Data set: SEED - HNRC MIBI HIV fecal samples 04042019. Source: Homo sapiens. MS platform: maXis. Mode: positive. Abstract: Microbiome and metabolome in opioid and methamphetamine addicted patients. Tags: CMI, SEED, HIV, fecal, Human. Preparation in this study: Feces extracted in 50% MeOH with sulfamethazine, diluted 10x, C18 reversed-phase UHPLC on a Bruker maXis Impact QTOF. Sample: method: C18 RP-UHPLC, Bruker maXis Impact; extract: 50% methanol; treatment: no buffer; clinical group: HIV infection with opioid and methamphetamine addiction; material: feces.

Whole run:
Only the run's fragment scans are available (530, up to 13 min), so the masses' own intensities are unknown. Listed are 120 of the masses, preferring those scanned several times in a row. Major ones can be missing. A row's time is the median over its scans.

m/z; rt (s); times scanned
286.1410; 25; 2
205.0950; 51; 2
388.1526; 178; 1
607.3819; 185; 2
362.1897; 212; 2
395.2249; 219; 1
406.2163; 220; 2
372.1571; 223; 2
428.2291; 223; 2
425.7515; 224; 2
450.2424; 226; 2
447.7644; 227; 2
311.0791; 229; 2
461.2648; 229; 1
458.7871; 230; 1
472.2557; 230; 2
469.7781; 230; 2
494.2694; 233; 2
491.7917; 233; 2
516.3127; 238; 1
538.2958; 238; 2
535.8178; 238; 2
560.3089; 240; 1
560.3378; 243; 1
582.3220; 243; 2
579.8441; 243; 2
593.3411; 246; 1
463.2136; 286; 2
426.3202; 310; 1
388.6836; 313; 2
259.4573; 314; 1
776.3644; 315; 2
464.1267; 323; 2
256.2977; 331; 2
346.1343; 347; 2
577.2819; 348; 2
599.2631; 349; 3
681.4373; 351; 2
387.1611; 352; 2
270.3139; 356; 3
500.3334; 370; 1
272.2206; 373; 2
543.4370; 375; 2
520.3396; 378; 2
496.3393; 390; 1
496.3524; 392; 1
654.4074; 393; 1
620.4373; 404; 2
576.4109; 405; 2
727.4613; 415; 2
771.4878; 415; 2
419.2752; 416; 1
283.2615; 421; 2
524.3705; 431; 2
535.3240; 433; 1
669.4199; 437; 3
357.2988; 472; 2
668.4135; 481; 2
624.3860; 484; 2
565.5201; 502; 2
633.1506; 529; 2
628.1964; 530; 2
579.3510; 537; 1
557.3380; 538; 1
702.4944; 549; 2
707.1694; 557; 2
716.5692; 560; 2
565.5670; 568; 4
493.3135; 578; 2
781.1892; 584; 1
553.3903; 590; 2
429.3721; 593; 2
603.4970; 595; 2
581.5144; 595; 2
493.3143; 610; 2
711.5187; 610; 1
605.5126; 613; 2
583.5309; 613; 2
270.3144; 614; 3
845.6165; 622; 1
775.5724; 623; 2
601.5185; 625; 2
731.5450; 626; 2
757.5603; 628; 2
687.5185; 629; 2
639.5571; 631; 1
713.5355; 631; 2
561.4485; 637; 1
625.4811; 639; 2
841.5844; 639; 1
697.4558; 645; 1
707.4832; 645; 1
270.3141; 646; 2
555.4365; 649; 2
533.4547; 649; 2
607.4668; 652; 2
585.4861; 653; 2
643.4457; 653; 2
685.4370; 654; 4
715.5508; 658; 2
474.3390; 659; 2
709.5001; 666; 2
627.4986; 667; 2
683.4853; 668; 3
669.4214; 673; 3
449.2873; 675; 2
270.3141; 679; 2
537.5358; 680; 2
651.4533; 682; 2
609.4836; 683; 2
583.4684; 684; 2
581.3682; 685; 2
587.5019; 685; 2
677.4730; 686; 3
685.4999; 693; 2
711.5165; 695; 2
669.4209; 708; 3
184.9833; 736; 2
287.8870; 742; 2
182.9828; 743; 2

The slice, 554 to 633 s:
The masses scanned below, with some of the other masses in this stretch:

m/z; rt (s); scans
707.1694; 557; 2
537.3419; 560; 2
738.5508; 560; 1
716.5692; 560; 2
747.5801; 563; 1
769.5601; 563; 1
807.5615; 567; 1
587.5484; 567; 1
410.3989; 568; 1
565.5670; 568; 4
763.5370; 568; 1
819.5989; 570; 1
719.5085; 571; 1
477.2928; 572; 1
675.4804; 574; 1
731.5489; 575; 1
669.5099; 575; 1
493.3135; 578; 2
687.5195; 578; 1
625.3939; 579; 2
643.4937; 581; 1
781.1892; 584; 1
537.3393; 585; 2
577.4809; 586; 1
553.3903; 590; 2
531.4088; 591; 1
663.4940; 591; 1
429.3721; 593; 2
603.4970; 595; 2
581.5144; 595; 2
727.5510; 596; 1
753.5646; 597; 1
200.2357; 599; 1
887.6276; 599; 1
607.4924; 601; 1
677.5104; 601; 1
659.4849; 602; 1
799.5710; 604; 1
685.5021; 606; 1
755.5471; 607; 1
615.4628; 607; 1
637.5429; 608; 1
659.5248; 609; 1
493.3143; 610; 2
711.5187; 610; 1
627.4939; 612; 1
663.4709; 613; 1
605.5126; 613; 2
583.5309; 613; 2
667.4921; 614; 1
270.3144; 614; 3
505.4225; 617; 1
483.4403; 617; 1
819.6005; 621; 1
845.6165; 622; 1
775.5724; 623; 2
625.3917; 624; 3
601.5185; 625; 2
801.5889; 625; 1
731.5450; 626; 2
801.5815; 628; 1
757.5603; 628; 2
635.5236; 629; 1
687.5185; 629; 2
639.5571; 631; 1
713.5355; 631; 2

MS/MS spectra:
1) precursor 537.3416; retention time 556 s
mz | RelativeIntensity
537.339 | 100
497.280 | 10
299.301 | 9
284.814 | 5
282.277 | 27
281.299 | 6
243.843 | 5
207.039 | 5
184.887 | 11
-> Best ion formula, uncertain: C28H50NaO8+. Another ion of the same compound would help confirm this.

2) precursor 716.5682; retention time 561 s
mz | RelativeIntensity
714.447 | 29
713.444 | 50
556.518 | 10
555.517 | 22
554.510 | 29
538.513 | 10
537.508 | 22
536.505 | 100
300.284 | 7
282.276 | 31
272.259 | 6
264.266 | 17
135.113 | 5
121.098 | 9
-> Best ion formula, uncertain: C40H78NO9+. This scan alone may not settle the call.

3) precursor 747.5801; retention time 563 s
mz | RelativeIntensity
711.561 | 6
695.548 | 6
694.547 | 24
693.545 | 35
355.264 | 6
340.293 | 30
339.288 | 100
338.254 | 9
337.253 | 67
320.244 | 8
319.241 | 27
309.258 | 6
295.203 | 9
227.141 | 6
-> C45H79O8+; most likely C45H78O8 as [M+H]+. No structure assigned. Likely class: Steroids and steroid derivatives.
Possible structures for C45H78O8 [M+H]+ (probability): 0.12 CCCCCCCCC=CCCCCCCCC(=O)OC(CO)COC(=O)CCC(C)C1CCC2C3C(O)CC4CC(O)CCC4(C)C3CC(O)C12C (in silico) | 0.08 CCCCCCCCC=CCCCCCCCC(=O)OCC(CO)OC(=O)CCC(C)C1CCC2C3C(O)CC4CC(O)CCC4(C)C3CC(O)C12C (in silico) | 0.80 not listed

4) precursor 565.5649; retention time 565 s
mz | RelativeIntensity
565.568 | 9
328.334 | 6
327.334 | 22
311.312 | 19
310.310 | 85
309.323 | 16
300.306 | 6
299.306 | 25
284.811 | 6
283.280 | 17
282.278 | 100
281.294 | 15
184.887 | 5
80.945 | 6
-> Likely N-[2-(hexadecanoylamino)ethyl]octadecanamide, CCCCCCCCCCCCCCCCCC(=O)NCCNC(=O)CCCCCCCCCCCCCCC or a close isomer (C36H72N2O2, [M+H]+). Likely class: Fatty Acyls.

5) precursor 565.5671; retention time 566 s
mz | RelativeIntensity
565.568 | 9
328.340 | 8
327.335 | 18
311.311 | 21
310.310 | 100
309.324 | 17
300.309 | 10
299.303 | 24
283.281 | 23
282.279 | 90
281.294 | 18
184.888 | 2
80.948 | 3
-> [M+H]+ of C36H72N2O2; a weak lead is N-[2-(hexadecanoylamino)ethyl]octadecanamide, CCCCCCCCCCCCCCCCCC(=O)NCCNC(=O)CCCCCCCCCCCCCCC or something close to it. This scan alone may not settle the call.

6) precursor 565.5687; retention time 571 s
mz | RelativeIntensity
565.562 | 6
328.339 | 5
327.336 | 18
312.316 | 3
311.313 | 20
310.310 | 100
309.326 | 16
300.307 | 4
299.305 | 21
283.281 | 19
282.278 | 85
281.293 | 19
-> Likely N-[2-(hexadecanoylamino)ethyl]octadecanamide, CCCCCCCCCCCCCCCCCC(=O)NCCNC(=O)CCCCCCCCCCCCCCC or a close isomer (C36H72N2O2, [M+H]+). Likely class: Fatty Acyls.

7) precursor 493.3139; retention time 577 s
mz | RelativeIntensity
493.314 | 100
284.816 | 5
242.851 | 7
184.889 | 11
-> Best ion formula, uncertain: C26H46NaO7+. Another ion of the same compound would help confirm this.

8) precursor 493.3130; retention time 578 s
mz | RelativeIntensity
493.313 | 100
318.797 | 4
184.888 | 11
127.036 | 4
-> The ion is C26H46NaO7+. Another ion of the same compound would help confirm this.

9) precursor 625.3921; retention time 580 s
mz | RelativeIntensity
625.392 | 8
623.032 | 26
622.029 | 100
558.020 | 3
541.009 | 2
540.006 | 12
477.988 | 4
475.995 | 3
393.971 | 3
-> Best ion formula, uncertain: C34H57O10+. This spectrum alone may not be enough to confirm it. Some main peaks are unassigned, so the spectrum may be mixed.

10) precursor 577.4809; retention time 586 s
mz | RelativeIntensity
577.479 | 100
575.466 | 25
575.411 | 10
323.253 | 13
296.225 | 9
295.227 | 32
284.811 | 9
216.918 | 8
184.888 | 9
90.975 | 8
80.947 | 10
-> Best ion formula, uncertain: C34H66NaO5+. This scan alone may not settle the call.

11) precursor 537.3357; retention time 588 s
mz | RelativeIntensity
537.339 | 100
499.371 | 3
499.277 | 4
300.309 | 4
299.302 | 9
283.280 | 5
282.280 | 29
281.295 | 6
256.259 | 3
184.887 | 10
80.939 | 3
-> Best ion formula, uncertain: C28H50NaO8+. Another ion of the same compound would help confirm this.

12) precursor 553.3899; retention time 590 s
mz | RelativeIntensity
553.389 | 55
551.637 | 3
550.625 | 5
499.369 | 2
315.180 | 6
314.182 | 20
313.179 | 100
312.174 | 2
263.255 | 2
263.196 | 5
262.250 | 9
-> Best ion formula, uncertain: C30H58NaO5S+.
Possible structures for C30H58O5S [M+Na]+ (probability): 0.37 Didodecyl 3,3'-sulphinylbispropionate, CCCCCCCCCCCCOC(=O)CC[S+]([O-])CCC(=O)OCCCCCCCCCCCC | 0.63 not listed

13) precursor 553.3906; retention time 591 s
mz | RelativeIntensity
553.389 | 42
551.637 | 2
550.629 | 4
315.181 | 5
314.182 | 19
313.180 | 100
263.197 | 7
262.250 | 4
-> C30H58NaO5S+; most likely C30H58O5S as [M+Na]+. No structure assigned.
Possible structures for C30H58O5S [M+Na]+ (probability): 0.37 Didodecyl 3,3'-sulphinylbispropionate, CCCCCCCCCCCCOC(=O)CC[S+]([O-])CCC(=O)OCCCCCCCCCCCC | 0.63 not listed

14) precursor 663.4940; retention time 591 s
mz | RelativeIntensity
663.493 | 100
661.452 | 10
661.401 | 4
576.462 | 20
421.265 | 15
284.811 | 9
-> [M+Na]+ of C36H68N2O7; a weak lead is Topostin D (D640), CCCCCCCCCCCCCC(CC(=O)NCC(=O)NC(CO)C(=O)O)OC(=O)CCCCCCCCCCCC(C)C or something close to it. Likely class: Carboxylic acids and derivatives. This scan alone may not settle the call.

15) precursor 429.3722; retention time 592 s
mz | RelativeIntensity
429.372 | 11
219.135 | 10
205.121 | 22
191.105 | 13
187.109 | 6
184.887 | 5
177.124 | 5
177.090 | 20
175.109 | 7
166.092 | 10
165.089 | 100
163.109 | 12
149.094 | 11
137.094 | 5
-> C29H49O2+; most likely C29H48O2 as [M+H]+. No structure assigned. Likely class: Prenol lipids.

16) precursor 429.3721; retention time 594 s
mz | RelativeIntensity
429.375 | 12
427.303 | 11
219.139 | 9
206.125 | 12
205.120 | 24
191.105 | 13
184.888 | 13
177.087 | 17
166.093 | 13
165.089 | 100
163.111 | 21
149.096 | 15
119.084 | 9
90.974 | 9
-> C29H49O2+; most likely C29H48O2 as [M+H]+. No structure assigned. Likely class: Prenol lipids.

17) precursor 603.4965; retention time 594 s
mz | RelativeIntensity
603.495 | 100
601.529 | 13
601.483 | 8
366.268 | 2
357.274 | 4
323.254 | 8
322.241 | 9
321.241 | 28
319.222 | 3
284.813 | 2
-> Best ion formula, uncertain: C36H68NaO5+.
Possible structures for C36H68O5 [M+Na]+ (probability): 0.17 [(Z,12R)-12-hydroxyoctadec-9-enoyl] 12-hydroxyoctadecanoate, CCCCCCC(O)CC=CCCCCCCCC(=O)OC(=O)CCCCCCCCCCC(O)CCCCCC | 0.09 12-(12-hydroxyoctadecanoyloxy)octadec-9-enoic acid, CCCCCCC(O)CCCCCCCCCCC(=O)OC(CC=CCCCCCCCC(=O)O)CCCCCC | 0.74 not listed

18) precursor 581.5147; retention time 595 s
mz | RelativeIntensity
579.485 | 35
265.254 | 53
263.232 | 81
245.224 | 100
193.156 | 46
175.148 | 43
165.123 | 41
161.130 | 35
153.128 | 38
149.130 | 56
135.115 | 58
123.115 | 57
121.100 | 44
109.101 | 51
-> Best ion formula, uncertain: C36H69O5+. This scan alone may not settle the call.
Possible structures for C36H68O5 [M+H]+ (probability): 0.10 12-(12-hydroxyoctadecanoyloxy)octadec-9-enoic acid, CCCCCCC(O)CCCCCCCCCCC(=O)OC(CC=CCCCCCCCC(=O)O)CCCCCC | 0.04 [(Z,12R)-12-hydroxyoctadec-9-enoyl] 12-hydroxyoctadecanoate, CCCCCCC(O)CC=CCCCCCCCC(=O)OC(=O)CCCCCCCCCCC(O)CCCCCC | 0.86 not listed

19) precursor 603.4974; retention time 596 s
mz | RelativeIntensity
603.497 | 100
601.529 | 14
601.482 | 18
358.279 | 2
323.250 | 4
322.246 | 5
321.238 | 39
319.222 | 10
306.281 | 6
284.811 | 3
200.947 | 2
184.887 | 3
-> C36H68NaO5+; most likely C36H68O5 as [M+Na]+. No structure assigned.
Possible structures for C36H68O5 [M+Na]+ (probability): 0.25 12-[(Z,12R)-12-hydroxyoctadec-9-enoyl]oxyoctadecanoic acid, CCCCCCC(O)CC=CCCCCCCCC(=O)OC(CCCCCC)CCCCCCCCCCC(=O)O | 0.07 [(Z,12R)-12-hydroxyoctadec-9-enoyl] 12-hydroxyoctadecanoate, CCCCCCC(O)CC=CCCCCCCCC(=O)OC(=O)CCCCCCCCCCC(O)CCCCCC | 0.68 not listed

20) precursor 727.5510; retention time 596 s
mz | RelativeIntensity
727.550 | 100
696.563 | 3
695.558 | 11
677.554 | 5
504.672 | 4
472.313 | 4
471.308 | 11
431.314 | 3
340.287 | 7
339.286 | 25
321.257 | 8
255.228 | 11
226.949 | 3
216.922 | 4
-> Best ion formula, uncertain: C44H75N2O6+. Another ion of the same compound would help confirm this.

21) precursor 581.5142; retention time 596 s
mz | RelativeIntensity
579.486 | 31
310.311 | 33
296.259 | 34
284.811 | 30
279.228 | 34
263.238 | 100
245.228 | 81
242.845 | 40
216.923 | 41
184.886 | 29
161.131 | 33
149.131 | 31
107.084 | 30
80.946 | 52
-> Elutes with scan 19, and together they fit one molecule, C36H68O5, as [M+Na]+ there and [M+H]+ here. That would make the ion C36H69O5+.

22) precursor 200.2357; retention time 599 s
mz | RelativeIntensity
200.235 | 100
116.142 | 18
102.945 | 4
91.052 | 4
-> Best ion formula, uncertain: C13H30N+. Likely class: Organonitrogen compounds.

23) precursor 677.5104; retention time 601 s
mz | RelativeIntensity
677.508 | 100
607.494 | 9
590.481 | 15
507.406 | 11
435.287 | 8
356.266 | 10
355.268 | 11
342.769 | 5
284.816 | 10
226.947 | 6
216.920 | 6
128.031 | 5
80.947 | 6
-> C37H70N2NaO7+; most likely C37H70N2O7 as [M+Na]+. No structure assigned. Likely class: Carboxylic acids and derivatives. This scan alone may not settle the call.
Possible structures for C37H70N2O7 [M+Na]+ (probability): 0.39 CC(C)CCCCCCCCCCCC(=O)OC(CCCCCCCCCCCC(C)C)CC(=O)NCC(=O)NC(CO)C(=O)O | 0.06 NAGlySer 15:0/17:0, CCCCCCCCCCCCCCC(=O)OC(CCCCCCCC)CCCCCCCC(=O)NCC(=O)NC(CO)C(=O)O | 0.04 CCCC(C)CCCCCCCCCC(CC(=O)NCC(=O)NC(CO)C(=O)O)OC(=O)CCCCCCCCCCCC(C)C | 0.51 not listed

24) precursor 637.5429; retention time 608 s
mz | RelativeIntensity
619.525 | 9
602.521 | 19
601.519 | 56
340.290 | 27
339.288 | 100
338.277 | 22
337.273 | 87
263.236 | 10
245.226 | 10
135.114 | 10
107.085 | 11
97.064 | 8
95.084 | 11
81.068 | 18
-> Best ion formula, uncertain: C39H73O6+.

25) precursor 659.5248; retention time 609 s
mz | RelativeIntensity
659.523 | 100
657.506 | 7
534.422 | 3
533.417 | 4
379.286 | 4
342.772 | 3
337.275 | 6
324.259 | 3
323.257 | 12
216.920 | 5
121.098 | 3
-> The ion is C39H72NaO6+. Another ion of the same compound would help confirm this.

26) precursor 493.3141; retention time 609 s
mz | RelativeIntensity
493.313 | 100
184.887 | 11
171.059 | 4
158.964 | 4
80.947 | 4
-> Best ion formula, uncertain: C26H46NaO7+. Another ion of the same compound would help confirm this.

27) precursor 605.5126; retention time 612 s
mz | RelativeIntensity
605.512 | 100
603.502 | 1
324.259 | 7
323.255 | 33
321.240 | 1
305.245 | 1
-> C36H70NaO5+; most likely C36H70O5 as [M+Na]+. No structure assigned. Another ion of the same compound would help confirm this.

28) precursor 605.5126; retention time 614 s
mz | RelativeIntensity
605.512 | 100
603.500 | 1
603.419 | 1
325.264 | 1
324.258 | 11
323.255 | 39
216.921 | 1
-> Best ion formula, uncertain: C36H70NaO5+. Another ion of the same compound would help confirm this.

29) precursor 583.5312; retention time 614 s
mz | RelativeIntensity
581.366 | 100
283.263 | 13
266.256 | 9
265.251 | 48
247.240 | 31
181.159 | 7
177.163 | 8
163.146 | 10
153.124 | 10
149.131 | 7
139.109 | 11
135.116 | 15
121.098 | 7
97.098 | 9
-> Comes out with scan 27, and together they fit one molecule, C36H70O5, as [M+Na]+ there and [M+H]+ here. So this ion is probably C36H71O5+.
Possible structures for C36H70O5 [M+H]+ (probability): 0.07 12-(12-hydroxyoctadecanoyloxy)octadecanoic acid, CCCCCCC(O)CCCCCCCCCCC(=O)OC(CCCCCC)CCCCCCCCCCC(=O)O | 0.04 12-(7-hydroxyoctadecanoyloxy)octadecanoic acid, CCCCCCCCCCCC(O)CCCCCC(=O)OC(CCCCCC)CCCCCCCCCCC(=O)O | 0.03 18-(18-hydroxyoctadecanoyloxy)octadecanoic acid, O=C(O)CCCCCCCCCCCCCCCCCOC(=O)CCCCCCCCCCCCCCCCCO | 0.86 not listed

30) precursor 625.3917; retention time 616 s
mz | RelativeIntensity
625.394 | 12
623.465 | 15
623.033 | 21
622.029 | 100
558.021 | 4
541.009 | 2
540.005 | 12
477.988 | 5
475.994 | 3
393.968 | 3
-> Best ion formula, uncertain: C32H58NaO10+. Another ion of the same compound would help confirm this. Some main peaks are unassigned, so the spectrum may be mixed.

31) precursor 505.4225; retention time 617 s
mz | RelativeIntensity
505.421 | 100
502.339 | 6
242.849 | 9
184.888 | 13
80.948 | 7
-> The ion is C30H58NaO4+. Another ion of the same compound would help confirm this.

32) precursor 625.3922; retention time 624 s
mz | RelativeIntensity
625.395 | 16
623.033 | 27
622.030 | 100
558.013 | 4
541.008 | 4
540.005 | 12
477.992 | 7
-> Best ion formula, uncertain: C32H58NaO10+. Another ion of the same compound would help confirm this. Some main peaks are unassigned, so the spectrum may be mixed.

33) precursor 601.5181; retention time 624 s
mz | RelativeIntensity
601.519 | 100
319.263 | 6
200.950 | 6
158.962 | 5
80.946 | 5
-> Best ion formula, uncertain: C39H69O4+. This scan alone may not settle the call.

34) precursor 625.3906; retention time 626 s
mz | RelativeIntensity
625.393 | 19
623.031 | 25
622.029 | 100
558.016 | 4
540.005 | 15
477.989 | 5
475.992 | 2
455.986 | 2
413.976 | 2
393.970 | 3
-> The ion is C32H58NaO10+. Another ion of the same compound would help confirm this. Some main peaks are unassigned, so the spectrum may be mixed.

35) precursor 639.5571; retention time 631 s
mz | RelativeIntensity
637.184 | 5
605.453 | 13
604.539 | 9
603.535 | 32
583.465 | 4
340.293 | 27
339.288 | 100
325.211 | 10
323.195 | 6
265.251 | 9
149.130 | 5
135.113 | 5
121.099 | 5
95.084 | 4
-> Best ion formula, uncertain: C39H75O6+.

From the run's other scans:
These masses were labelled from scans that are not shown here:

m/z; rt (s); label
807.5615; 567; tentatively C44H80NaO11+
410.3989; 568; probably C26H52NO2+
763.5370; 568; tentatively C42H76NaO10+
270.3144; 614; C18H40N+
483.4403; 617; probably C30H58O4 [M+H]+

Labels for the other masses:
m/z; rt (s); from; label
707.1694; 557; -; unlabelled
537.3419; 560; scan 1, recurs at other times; tentatively C28H50NaO8+ (perhaps background, or a peak's tail)
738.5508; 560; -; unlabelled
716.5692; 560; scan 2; tentatively C40H78NO9+
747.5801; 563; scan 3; probably C45H78O8 [M+H]+
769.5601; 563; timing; probably [M+Na]+ of the molecule that gives 747.5801 (C45H78O8)
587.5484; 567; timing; probably [M+Na]+ of the molecule that gives 565.5670 (likely N-[2-(hexadecanoylamino)ethyl]octadecanamide or an isomer), usually a lab contaminant
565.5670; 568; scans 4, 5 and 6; likely N-[2-(hexadecanoylamino)ethyl]octadecanamide or an isomer, C36H72N2O2 [M+H]+, usually a lab contaminant
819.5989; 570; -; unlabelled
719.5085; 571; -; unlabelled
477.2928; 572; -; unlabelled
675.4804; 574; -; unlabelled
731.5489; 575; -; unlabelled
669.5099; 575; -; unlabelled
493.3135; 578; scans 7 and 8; tentatively C26H46NaO7+
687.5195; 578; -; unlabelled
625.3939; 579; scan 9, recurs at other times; tentatively C34H57O10+ (the spectrum may be mixed) (perhaps background, or a peak's tail)
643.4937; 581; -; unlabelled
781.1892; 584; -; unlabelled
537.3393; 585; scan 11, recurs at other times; tentatively C28H50NaO8+ (perhaps background, or a peak's tail)
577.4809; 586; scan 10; tentatively C34H66NaO5+
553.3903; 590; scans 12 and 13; probably C30H58O5S [M+Na]+
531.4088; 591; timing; probably [M+H]+ of the molecule that gives 553.3903 (C30H58O5S)
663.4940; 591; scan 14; tentatively Topostin D (D640) or an isomer, C36H68N2O7 [M+Na]+
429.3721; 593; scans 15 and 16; probably C29H48O2 [M+H]+
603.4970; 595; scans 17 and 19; probably C36H68O5 [M+Na]+
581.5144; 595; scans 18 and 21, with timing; probably [M+H]+ of the molecule that gives 603.4970 (C36H68O5)
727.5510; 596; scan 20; tentatively C44H75N2O6+
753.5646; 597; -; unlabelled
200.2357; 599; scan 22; tentatively C13H30N+
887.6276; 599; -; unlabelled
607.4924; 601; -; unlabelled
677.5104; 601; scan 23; probably C37H70N2O7 [M+Na]+
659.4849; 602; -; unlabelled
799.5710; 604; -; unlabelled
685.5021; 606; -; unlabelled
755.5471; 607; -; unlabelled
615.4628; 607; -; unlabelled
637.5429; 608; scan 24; tentatively C39H73O6+
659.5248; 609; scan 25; probably C39H72NaO6+
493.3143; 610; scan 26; tentatively C26H46NaO7+
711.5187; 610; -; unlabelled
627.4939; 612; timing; probably [M+2Na-H]+ of the molecule that gives 583.5309 (C36H70O5)
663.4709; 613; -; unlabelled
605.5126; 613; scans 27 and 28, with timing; probably [M+Na]+ of the molecule that gives 583.5309 (C36H70O5)
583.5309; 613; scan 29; probably C36H70O5 [M+H]+
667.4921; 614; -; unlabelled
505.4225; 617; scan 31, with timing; probably [M+Na]+ of the molecule that gives 483.4403 (C30H58O4)
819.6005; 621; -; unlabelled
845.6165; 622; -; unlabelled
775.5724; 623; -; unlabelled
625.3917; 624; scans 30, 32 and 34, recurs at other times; tentatively C32H58NaO10+ (the spectrum may be mixed) (perhaps background, or a peak's tail)
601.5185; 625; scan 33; tentatively C39H69O4+
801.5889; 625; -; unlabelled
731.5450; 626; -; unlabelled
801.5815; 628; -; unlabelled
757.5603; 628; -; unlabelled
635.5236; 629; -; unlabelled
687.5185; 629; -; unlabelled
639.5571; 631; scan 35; tentatively C39H75O6+
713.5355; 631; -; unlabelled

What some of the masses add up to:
- At 563 s, 2 masses probably come from one molecule, C45H78O8: 747.5801 [M+H]+ and 769.5601 [M+Na]+.
- At 568 s, 2 masses probably come from one molecule, likely N-[2-(hexadecanoylamino)ethyl]octadecanamide or an isomer (C36H72N2O2), usually a lab contaminant: 565.5670 [M+H]+ and 587.5484 [M+Na]+.
- At 590 s, 2 masses probably come from one molecule, C30H58O5S: 553.3903 [M+Na]+ and 531.4088 [M+H]+.
- At 595 s, 2 masses probably come from one molecule, C36H68O5: 603.4970 [M+Na]+ and 581.5144 [M+H]+.
- At 613 s, 3 masses probably come from one molecule, C36H70O5: 583.5309 [M+H]+, 605.5126 [M+Na]+ and 627.4939 [M+2Na-H]+.
- At 617 s, 2 masses probably come from one molecule, C30H58O4: 483.4403 [M+H]+ and 505.4225 [M+Na]+.